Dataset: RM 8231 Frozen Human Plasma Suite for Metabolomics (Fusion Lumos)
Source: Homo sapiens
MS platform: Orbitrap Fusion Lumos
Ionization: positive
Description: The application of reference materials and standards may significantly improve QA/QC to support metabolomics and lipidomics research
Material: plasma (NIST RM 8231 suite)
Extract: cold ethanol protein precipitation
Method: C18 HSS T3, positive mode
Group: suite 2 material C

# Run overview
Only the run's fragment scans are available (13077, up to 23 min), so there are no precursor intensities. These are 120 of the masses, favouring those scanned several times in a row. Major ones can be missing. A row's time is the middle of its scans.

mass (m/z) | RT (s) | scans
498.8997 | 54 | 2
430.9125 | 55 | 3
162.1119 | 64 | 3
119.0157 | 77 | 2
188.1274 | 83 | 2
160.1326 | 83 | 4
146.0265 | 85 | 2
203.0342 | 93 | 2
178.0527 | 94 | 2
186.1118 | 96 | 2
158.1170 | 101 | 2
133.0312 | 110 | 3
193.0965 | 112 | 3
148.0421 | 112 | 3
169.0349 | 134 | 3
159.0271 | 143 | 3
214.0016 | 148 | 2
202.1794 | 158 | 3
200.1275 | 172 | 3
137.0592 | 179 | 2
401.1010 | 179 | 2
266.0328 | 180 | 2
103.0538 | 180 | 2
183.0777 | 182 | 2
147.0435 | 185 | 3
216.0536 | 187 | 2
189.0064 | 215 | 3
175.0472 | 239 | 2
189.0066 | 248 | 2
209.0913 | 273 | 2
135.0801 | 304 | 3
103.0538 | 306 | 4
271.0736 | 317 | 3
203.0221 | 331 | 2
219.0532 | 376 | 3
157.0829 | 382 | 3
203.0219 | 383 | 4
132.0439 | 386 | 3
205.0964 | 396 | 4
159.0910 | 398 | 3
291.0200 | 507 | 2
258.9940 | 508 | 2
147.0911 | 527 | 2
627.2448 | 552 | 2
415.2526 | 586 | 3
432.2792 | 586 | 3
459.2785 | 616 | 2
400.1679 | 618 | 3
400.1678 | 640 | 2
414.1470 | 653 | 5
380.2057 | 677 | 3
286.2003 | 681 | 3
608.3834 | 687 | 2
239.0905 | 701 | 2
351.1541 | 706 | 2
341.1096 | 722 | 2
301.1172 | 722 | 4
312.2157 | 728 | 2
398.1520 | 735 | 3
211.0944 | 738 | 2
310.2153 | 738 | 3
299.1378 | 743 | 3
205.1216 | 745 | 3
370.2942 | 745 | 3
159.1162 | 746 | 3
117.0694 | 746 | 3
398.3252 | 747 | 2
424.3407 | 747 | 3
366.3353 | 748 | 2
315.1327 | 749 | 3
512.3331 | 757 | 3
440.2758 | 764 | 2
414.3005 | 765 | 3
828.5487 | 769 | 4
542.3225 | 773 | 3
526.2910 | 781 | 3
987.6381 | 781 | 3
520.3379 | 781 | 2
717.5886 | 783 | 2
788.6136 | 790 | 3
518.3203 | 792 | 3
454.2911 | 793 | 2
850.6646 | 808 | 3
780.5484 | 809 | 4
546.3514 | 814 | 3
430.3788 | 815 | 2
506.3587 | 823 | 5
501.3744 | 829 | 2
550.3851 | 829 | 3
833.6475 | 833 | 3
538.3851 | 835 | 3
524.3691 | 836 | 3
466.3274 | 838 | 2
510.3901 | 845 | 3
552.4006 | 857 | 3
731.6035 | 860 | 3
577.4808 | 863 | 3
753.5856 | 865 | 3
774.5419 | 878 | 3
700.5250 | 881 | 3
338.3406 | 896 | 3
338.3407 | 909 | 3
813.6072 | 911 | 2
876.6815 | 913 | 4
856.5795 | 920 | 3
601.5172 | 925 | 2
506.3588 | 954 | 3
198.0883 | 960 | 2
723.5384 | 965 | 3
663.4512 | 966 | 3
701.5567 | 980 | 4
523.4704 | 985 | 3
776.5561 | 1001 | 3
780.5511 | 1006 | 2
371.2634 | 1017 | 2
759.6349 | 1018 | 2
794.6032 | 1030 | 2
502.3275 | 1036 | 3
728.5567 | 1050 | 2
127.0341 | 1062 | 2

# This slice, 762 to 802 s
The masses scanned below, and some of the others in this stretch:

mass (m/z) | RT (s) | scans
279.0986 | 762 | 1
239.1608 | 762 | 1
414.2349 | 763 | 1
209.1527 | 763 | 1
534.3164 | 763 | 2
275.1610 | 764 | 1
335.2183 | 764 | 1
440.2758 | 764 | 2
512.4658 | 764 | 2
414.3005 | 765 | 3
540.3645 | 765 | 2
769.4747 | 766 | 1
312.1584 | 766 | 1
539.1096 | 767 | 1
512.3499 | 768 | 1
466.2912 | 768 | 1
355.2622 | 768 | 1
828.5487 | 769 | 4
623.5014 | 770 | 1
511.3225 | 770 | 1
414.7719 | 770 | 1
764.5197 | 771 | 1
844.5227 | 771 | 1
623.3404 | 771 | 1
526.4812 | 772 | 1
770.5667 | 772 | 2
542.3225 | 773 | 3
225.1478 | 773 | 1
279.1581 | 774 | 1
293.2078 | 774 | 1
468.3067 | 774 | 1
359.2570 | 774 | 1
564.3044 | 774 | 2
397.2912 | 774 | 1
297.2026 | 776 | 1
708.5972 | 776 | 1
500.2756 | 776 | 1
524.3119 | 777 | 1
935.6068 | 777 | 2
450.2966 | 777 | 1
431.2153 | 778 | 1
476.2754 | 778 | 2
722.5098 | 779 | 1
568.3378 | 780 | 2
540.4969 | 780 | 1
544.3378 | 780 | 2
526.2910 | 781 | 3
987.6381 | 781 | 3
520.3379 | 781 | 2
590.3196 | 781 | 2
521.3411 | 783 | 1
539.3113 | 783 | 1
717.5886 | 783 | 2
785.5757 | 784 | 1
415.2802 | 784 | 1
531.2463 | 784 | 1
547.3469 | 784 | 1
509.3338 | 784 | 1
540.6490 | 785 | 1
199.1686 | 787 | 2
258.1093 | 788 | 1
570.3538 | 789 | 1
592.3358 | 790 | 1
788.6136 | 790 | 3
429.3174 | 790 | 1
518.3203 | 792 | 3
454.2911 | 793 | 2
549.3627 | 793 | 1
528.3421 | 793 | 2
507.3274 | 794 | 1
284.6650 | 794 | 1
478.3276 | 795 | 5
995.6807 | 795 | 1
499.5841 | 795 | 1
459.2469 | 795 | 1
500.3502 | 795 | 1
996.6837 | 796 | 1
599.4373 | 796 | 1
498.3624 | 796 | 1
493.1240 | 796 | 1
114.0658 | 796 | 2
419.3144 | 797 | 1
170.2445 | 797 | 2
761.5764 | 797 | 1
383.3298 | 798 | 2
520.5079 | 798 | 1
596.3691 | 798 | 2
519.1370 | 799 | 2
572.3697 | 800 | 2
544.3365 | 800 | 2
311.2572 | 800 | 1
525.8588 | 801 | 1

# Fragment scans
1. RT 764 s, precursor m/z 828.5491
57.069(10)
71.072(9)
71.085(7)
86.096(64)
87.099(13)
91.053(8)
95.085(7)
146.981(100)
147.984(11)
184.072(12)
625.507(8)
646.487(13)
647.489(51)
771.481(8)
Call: Likely formula C46H80NO8P ([M+Na]+, ion C46H80NNaO8P+). Estimated probability 0.82. Likely class: Glycerophospholipids.
Annotated peaks:
  57.069 = C4H9+
  71.085 = C5H11+
  86.096 = C5H12N+
  91.053 = C7H7+
  95.085 = C7H11+
  146.981 = C2H5NaO4P+

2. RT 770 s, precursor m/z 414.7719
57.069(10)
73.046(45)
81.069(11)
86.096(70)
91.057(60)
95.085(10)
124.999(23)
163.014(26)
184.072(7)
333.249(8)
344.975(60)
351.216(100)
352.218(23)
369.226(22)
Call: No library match. Formula: undetermined. Low-mass fragments fit 95.085 C7H11+, 86.096 C5H12N+, 81.069 C6H9+, 57.069 C4H9+.

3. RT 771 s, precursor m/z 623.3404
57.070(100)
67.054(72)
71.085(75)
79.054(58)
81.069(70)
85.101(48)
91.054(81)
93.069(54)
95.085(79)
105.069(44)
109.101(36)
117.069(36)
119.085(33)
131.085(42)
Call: Ion formula C33H51O11+; adduct and structure open. Estimated probability 0.94. Likely class: Steroids and steroid derivatives. This scan alone may not settle the call.
Annotated peaks:
  57.070 = C4H9+
  67.054 = C5H7+
  71.085 = C5H11+
  79.054 = C6H7+
  81.069 = C6H9+
  85.101 = C6H13+
  91.054 = C7H7+
  93.069 = C7H9+
  95.085 = C7H11+
  105.069 = C8H9+
  109.101 = C8H13+
  117.069 = C9H9+
  119.085 = C9H11+
  131.085 = C10H11+

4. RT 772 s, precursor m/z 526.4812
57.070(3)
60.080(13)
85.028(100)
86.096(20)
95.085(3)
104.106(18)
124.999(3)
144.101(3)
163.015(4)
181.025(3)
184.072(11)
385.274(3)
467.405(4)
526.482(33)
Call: Level 3: CAR 25:0 | C32H63NO4 | [M+H]+.
Annotated peaks:
  60.080 = C3H10N+
  85.028 = C4H5O2+
  86.096 = C5H12N+
  104.106 = C5H14NO+
  526.482 = C32H64NO4+ precursor

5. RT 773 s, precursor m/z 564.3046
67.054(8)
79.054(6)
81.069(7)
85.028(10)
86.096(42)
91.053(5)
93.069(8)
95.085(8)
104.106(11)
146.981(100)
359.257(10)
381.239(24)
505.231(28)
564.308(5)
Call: Likely the lipid LPC 20:5 (C28H48NO7P, [M+Na]+). Estimated probability 0.80.
Annotated peaks:
  67.054 = C5H7+
  79.054 = C6H7+
  81.069 = C6H9+
  85.028 = C4H5O2+
  86.096 = C5H12N+
  91.053 = C7H7+
  93.069 = C7H9+
  95.085 = C7H11+
  104.106 = C5H14NO+
  146.981 = C2H5NaO4P+
  381.239 = C25H33O3+
  564.308 = C28H48NNaO7P+ precursor

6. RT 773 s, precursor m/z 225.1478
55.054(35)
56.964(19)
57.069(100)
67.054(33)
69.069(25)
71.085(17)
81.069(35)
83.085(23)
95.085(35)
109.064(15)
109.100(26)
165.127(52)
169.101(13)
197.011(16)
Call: Likely formula C13H20O3 ([M+H]+, ion C13H21O3+). Estimated probability 0.86.
Annotated peaks:
  55.054 = C4H7+ (C9H14O3 lost)
  57.069 = C4H9+ (C9H12O3 lost)
  67.054 = C5H7+ (C8H14O3 lost)
  69.069 = C5H9+ (C8H12O3 lost)
  71.085 = C5H11+ (C8H10O3 lost)
  81.069 = C6H9+ (C7H12O3 lost)
  83.085 = C6H11+ (C7H10O3 lost)
  95.085 = C7H11+ (C6H10O3 lost)
  109.064 = C7H9O+ (C6H12O2 lost)
  109.100 = C8H13+ (C5H8O3 lost)
  165.127 = C11H17O+ (C2H4O2 lost)
Ranked candidates for C13H20O3 [M+H]+:
  Furfuryl octanoate, CCCCCCCC(=O)OCc1ccco1, p=0.19
  3-(5-hexylfuran-2-yl)propanoic acid, CCCCCCc1ccc(CCC(=O)O)o1, p=0.04
  something else, p=0.77

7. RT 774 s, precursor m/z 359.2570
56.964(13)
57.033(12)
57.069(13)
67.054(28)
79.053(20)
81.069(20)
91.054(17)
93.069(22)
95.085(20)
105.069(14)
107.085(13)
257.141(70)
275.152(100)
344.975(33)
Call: Tentative composition C23H35O3+. Much of the strong signal is not assigned to this ion.

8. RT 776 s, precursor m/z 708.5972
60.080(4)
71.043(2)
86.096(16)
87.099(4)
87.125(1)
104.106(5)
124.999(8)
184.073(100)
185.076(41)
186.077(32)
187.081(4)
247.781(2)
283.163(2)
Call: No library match. Formula: undetermined. Low-mass fragments fit 104.106 C5H14NO+, 86.096 C5H12N+.

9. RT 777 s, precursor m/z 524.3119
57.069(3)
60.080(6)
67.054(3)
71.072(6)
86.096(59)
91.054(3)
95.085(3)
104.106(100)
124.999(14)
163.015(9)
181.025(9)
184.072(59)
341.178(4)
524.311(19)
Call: Appears at about the same time as scan 5, and together they fit one molecule, C28H48NO7P, as [M+Na]+ there and [M+H-H2O]+ here. The ion is then C28H47NO6P+.
Annotated peaks:
  60.080 = C3H10N+
  86.096 = C5H12N+
  104.106 = C5H14NO+
  124.999 = C2H6O4P+
  163.015 = C5H8O4P+
  181.025 = C5H10O5P+
  184.072 = C5H15NO4P+
  524.311 = C28H47NO6P+ precursor

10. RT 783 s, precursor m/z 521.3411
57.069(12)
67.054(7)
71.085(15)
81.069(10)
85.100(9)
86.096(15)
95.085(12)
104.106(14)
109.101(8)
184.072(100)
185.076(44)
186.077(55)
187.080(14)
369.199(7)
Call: A weak lead: LPC 18:2, C26H50NO7P, [M+H]+. What was isolated is the M+1 isotope of that ion. Estimated probability 0.63.

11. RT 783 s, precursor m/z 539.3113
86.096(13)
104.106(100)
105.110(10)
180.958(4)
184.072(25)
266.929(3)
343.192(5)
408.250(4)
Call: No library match. Formula: undetermined. Low-mass fragments fit 104.106 C5H14NO+, 86.096 C5H12N+.

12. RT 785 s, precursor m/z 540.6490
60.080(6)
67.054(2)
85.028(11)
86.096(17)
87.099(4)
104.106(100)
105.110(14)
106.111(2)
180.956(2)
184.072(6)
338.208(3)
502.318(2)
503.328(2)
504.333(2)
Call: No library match. Formula: undetermined. Low-mass fragments fit 104.106 C5H14NO+, 86.096 C5H12N+, 85.028 C4H5O2+, 60.080 C3H10N+.

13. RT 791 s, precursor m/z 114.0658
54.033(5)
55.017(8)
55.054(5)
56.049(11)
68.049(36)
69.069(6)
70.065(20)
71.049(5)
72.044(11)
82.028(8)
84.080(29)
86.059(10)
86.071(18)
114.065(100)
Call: Likely formula C4H7N3O ([M+H]+, ion C4H8N3O+).

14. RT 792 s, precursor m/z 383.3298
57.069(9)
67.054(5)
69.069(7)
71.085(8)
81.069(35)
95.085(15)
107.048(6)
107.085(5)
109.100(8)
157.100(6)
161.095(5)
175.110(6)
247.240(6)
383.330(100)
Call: Tentatively 3,5-cholestadien-7-one, CC(C)CCCC(C)C1CCC2C3C(=O)C=C4C=CCCC4(C)C3CCC12C or a related isomer (C27H42O, [M+H]+). Estimated probability 0.51. Likely class: Steroids and steroid derivatives.
Annotated peaks:
  57.069 = C4H9+
  67.054 = C5H7+
  69.069 = C5H9+
  71.085 = C5H11+
  81.069 = C6H9+
  95.085 = C7H11+
  107.048 = C7H7O+
  107.085 = C8H11+
  109.100 = C8H13+
  157.100 = C12H13+
  161.095 = C11H13O+
  175.110 = C12H15O+
  247.240 = C18H31+ (C9H12O lost)
  383.330 = C27H43O+ precursor
Ranked candidates for C27H42O [M+H]+:
  3,5-cholestadien-7-one, CC(C)CCCC(C)C1CCC2C3C(=O)C=C4C=CCCC4(C)C3CCC12C, p=0.41
  CC(C)CCCC(C)C1CCC2C3=CC=C4CC(=O)CCC4(C)C3CCC21C, p=0.20
  CC(C)CCCC(C)C1CCC2C3=CC(=O)C4CC=CCC4(C)C3CCC21C, p=0.06
  something else, p=0.33

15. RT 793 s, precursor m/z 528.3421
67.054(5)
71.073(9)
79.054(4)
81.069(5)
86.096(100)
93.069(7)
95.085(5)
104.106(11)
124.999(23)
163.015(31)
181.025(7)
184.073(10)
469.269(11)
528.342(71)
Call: Tentative composition C28H51NO6P+. Estimated probability 0.85. Likely class: Glycerophospholipids.
Annotated peaks:
  67.054 = C5H7+
  79.054 = C6H7+
  81.069 = C6H9+
  86.096 = C5H12N+
  93.069 = C7H9+
  95.085 = C7H11+
  104.106 = C5H14NO+
  124.999 = C2H6O4P+
  163.015 = C5H8O4P+
  181.025 = C5H10O5P+
  184.073 = C5H15NO4P+
  469.269 = C25H42O6P+ (C3H9N lost)
  528.342 = C28H51NO6P+ precursor

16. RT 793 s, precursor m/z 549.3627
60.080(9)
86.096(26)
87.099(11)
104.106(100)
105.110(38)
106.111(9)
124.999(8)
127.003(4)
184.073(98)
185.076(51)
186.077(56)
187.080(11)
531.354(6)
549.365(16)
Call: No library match. Formula candidates: C29H49N4O6+, score 0.19. Low-mass fragments fit 104.106 C5H14NO+, 86.096 C5H12N+, 60.080 C3H10N+.

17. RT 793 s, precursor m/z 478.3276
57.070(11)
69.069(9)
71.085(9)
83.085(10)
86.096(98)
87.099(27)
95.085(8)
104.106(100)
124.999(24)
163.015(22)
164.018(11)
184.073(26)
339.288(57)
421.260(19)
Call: Likely formula C24H48NO6P ([M+H]+, ion C24H49NO6P+). Estimated probability 0.85. Likely class: Glycerophospholipids.
Annotated peaks:
  57.070 = C4H9+
  69.069 = C5H9+
  71.085 = C5H11+
  83.085 = C6H11+
  86.096 = C5H12N+
  95.085 = C7H11+
  104.106 = C5H14NO+
  124.999 = C2H6O4P+
  163.015 = C5H8O4P+
  184.073 = C5H15NO4P+

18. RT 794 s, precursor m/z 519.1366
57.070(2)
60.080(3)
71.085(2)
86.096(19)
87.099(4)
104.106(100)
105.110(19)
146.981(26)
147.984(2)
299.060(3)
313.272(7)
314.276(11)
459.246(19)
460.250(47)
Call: Likely metal adduct ion. This scan alone may not settle the call. Estimated probability 0.95.

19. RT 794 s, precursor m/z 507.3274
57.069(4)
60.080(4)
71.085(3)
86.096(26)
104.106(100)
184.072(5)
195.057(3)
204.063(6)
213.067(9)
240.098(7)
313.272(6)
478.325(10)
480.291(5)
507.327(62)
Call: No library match. Formula: undetermined. Low-mass fragments fit 104.106 C5H14NO+, 86.096 C5H12N+.

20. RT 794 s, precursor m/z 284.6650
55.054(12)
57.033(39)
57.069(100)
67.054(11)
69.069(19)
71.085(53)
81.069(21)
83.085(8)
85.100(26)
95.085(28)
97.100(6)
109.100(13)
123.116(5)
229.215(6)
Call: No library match. Formula: undetermined. Low-mass fragments fit 83.085 C6H11+, 81.069 C6H9+, 71.085 C5H11+, 69.069 C5H9+, 67.054 C5H7+, 57.069 C4H9+, 57.033 C3H5O+, 55.054 C4H7+.

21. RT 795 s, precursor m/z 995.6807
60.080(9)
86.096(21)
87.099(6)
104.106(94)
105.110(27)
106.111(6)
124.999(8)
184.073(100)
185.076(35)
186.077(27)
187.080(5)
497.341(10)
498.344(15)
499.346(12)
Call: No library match. Formula: undetermined. Low-mass fragments fit 104.106 C5H14NO+, 86.096 C5H12N+, 60.080 C3H10N+.

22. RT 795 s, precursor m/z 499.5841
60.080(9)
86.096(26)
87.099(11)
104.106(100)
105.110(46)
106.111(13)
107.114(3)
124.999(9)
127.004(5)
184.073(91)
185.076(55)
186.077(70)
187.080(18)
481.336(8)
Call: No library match. Formula: undetermined. Low-mass fragments fit 104.106 C5H14NO+, 86.096 C5H12N+, 60.080 C3H10N+.

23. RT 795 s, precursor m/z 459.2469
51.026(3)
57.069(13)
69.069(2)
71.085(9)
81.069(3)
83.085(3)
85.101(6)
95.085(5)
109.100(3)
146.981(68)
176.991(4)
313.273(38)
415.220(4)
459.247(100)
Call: Tentative composition C21H41NaO7P+. Estimated probability 0.59. Likely class: Glycerophospholipids.
Annotated peaks:
  57.069 = C4H9+
  71.085 = C5H11+
  81.069 = C6H9+
  83.085 = C6H11+
  85.101 = C6H13+
  95.085 = C7H11+
  109.100 = C8H13+
  146.981 = C2H5NaO4P+
  176.991 = C3H7NaO5P+
  459.247 = C21H41NaO7P+ precursor
Ranked candidates for C21H41O7P [M+Na]+:
  CCCCCCCCCCCCCCCC(=O)OCC(O)COP1(=O)OCCO1 (in silico), p=0.12
  something else, p=0.88

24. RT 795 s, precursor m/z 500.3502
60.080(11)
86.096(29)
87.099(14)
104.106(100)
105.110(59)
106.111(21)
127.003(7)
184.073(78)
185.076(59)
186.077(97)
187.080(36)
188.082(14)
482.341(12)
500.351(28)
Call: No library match. Formula: undetermined. Low-mass fragments fit 104.106 C5H14NO+, 86.096 C5H12N+, 60.080 C3H10N+.

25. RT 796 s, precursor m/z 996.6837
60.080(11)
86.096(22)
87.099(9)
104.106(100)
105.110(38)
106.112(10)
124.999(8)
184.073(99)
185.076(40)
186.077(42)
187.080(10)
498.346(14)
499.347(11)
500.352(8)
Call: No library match. Formula: undetermined. Low-mass fragments fit 104.106 C5H14NO+, 86.096 C5H12N+, 60.080 C3H10N+.

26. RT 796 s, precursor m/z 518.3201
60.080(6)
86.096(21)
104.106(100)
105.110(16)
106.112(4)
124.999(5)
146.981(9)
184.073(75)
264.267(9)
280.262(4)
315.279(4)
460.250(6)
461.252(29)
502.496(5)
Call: Likely the lipid LPC 16:0 (C24H50NO7P, [M+Na]+). This scan alone may not settle the call. Estimated probability 0.79.
Annotated peaks:
  60.080 = C3H10N+
  86.096 = C5H12N+
  104.106 = C5H14NO+
  146.981 = C2H5NaO4P+
  264.267 = C18H34N+

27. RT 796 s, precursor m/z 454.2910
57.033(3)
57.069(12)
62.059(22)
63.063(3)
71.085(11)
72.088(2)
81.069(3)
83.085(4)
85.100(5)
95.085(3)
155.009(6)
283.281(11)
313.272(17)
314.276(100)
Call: Ion formula C21H45NO7P+; adduct and structure open.

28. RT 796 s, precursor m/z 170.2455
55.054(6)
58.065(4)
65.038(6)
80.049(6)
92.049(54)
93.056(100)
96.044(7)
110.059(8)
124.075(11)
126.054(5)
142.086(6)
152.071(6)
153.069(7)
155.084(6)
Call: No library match. Formula: undetermined.

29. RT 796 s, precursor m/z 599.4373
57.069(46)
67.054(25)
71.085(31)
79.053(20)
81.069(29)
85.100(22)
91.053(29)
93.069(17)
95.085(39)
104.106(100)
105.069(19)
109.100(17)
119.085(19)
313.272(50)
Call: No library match. Formula: undetermined. Low-mass fragments fit 119.085 C9H11+, 109.100 C8H13+, 105.069 C8H9+, 104.106 C5H14NO+, 95.085 C7H11+, 93.069 C7H9+, 91.053 C7H7+, 85.100 C6H13+, 81.069 C6H9+, 79.053 C6H7+, 71.085 C5H11+, 67.054 C5H7+, 57.069 C4H9+.

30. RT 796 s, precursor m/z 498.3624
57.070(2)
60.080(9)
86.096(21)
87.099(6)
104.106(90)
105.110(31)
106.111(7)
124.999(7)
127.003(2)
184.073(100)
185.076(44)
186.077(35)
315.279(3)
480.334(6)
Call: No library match. Formula: undetermined. Low-mass fragments fit 104.106 C5H14NO+, 86.096 C5H12N+, 60.080 C3H10N+.

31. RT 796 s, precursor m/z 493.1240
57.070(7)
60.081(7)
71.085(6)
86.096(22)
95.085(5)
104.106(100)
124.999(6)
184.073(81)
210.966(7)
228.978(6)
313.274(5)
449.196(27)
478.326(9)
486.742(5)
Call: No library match. Formula: undetermined. Low-mass fragments fit 104.106 C5H14NO+, 86.096 C5H12N+, 71.085 C5H11+, 60.081 C3H10N+, 57.070 C4H9+.

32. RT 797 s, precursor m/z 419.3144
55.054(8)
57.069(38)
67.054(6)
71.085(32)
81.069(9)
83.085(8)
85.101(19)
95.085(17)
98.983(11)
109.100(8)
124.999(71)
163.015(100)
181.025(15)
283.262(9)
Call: Ion formula C26H43O4+; adduct and structure open. This scan alone may not settle the call. Much of the strong signal is not assigned to this ion.

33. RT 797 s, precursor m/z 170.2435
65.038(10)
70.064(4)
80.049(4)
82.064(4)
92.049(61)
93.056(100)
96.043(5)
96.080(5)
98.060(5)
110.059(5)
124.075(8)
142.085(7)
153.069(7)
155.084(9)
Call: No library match. Formula: undetermined.

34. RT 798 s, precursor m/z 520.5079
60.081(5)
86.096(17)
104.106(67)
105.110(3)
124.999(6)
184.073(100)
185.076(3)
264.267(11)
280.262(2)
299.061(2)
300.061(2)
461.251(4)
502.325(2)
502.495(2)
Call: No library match. Formula: undetermined. Low-mass fragments fit 104.106 C5H14NO+, 86.096 C5H12N+.

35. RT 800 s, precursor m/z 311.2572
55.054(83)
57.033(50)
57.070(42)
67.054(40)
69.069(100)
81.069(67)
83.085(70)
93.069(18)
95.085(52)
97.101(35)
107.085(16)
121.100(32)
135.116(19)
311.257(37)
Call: Likely formula C19H36O4 ([M+H-H2O]+, ion C19H35O3+). Estimated probability 0.89. Likely class: Glycerolipids.
Annotated peaks:
  55.054 = C4H7+
  57.033 = C3H5O+
  57.070 = C4H9+
  67.054 = C5H7+
  69.069 = C5H9+
  81.069 = C6H9+
  83.085 = C6H11+
  93.069 = C7H9+
  95.085 = C7H11+
  97.101 = C7H13+
  107.085 = C8H11+
  121.100 = C9H13+ (C10H22O3 lost)
  135.116 = C10H15+ (C9H20O3 lost)
  311.257 = C19H35O3+ precursor

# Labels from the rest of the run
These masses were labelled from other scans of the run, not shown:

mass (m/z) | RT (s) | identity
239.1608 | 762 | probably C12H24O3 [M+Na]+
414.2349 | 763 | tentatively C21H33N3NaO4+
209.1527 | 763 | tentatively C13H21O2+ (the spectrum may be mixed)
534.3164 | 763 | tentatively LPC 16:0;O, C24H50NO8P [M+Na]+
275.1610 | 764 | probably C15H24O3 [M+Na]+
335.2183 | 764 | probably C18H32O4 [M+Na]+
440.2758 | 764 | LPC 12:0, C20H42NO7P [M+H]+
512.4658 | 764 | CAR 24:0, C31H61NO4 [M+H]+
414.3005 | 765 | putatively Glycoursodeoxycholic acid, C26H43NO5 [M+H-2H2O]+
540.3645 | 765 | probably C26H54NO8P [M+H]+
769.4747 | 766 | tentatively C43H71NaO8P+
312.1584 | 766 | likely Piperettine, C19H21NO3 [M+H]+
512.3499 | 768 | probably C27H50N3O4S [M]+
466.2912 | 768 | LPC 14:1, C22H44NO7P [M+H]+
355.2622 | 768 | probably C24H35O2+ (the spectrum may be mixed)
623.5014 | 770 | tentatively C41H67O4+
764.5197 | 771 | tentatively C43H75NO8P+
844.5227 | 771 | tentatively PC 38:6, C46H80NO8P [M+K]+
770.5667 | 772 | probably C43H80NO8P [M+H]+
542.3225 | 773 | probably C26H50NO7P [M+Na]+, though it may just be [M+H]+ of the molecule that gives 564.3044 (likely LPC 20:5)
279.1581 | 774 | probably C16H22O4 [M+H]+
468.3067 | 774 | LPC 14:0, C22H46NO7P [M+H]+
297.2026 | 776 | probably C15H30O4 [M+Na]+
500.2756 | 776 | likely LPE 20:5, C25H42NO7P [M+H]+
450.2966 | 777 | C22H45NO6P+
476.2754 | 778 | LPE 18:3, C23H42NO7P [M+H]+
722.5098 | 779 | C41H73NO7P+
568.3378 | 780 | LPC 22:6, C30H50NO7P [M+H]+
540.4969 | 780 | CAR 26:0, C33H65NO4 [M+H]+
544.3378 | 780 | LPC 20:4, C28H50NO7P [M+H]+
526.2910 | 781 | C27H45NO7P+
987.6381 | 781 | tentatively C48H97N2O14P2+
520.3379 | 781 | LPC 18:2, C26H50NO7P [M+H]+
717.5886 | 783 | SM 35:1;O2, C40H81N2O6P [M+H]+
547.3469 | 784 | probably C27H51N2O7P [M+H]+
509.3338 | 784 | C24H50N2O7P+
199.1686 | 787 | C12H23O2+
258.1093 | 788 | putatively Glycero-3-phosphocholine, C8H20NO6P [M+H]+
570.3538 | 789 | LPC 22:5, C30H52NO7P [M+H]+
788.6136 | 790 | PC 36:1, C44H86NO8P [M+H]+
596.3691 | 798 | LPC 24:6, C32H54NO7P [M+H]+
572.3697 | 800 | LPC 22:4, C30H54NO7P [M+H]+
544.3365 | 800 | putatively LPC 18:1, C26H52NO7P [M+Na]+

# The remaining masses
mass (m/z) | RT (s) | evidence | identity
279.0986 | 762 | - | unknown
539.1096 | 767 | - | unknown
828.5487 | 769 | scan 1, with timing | probably [M+Na]+ of the molecule that gives 844.5227 (tentatively PC 38:6)
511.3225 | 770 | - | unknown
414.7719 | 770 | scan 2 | unknown
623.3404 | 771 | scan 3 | probably C33H51O11+
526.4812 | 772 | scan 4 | CAR 25:0, C32H63NO4 [M+H]+
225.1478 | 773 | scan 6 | probably C13H20O3 [M+H]+
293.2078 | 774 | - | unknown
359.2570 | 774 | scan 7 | tentatively C23H35O3+ (the spectrum may be mixed)
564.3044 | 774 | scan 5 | likely LPC 20:5, C28H48NO7P [M+Na]+
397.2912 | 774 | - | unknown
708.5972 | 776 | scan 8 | unknown
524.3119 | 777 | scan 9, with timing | probably [M+H-H2O]+ of the molecule that gives 564.3044 (likely LPC 20:5)
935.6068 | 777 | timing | probably [2M+H]+ of the molecule that gives 468.3067 (LPC 14:0)
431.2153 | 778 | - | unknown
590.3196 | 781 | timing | probably [M+Na]+ of the molecule that gives 568.3378 (LPC 22:6)
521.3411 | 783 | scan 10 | perhaps an isotope peak of C26H51NO7P+
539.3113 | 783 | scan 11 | unknown
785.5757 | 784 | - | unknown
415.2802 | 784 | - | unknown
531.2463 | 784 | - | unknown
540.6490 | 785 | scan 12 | unknown
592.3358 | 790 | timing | probably [M+Na]+ of the molecule that gives 570.3538 (LPC 22:5)
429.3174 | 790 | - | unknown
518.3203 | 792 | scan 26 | likely LPC 16:0, C24H50NO7P [M+Na]+
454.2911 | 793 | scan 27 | probably C21H45NO7P+
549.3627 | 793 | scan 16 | unknown
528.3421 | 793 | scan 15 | tentatively C28H51NO6P+
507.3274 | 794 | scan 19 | unknown
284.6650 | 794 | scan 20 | unknown
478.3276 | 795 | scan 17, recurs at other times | probably C24H48NO6P [M+H]+ (perhaps background, or a peak's tail)
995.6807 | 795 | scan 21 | unknown
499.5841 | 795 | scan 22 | unknown
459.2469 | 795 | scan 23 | tentatively C21H41NaO7P+
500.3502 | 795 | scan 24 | unknown
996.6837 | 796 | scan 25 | unknown
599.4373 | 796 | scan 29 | unknown
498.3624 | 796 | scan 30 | unknown
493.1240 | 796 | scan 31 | unknown
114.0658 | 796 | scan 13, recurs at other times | probably C4H7N3O [M+H]+ (perhaps background, or a peak's tail)
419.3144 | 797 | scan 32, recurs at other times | probably C26H43O4+ (the spectrum may be mixed) (perhaps background, or a peak's tail)
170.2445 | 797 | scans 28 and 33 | unknown
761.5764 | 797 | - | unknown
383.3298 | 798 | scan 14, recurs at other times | tentatively 3,5-cholestadien-7-one or an isomer, C27H42O [M+H]+ (perhaps background, or a peak's tail)
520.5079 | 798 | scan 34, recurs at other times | unknown (perhaps background, or a peak's tail)
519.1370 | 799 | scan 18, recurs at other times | probably a metal adduct ion (perhaps background, or a peak's tail)
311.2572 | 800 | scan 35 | probably C19H36O4 [M+H-H2O]+
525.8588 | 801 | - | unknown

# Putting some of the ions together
- At 771 s, 2 masses probably come from one molecule, tentatively PC 38:6 (C46H80NO8P): 844.5227 [M+K]+ and 828.5487 [M+Na]+.
- At 774 s, 2 masses probably come from one molecule, LPC 14:0 (C22H46NO7P): 468.3067 [M+H]+ and 935.6068 [2M+H]+.
- At 774 s, 2 masses probably come from one molecule, likely LPC 20:5 (C28H48NO7P): 564.3044 [M+Na]+ and 524.3119 [M+H-H2O]+.
- At 780 s, 2 masses probably come from one molecule, LPC 22:6 (C30H50NO7P): 568.3378 [M+H]+ and 590.3196 [M+Na]+.
- At 789 s, 2 masses probably come from one molecule, LPC 22:5 (C30H52NO7P): 570.3538 [M+H]+ and 592.3358 [M+Na]+.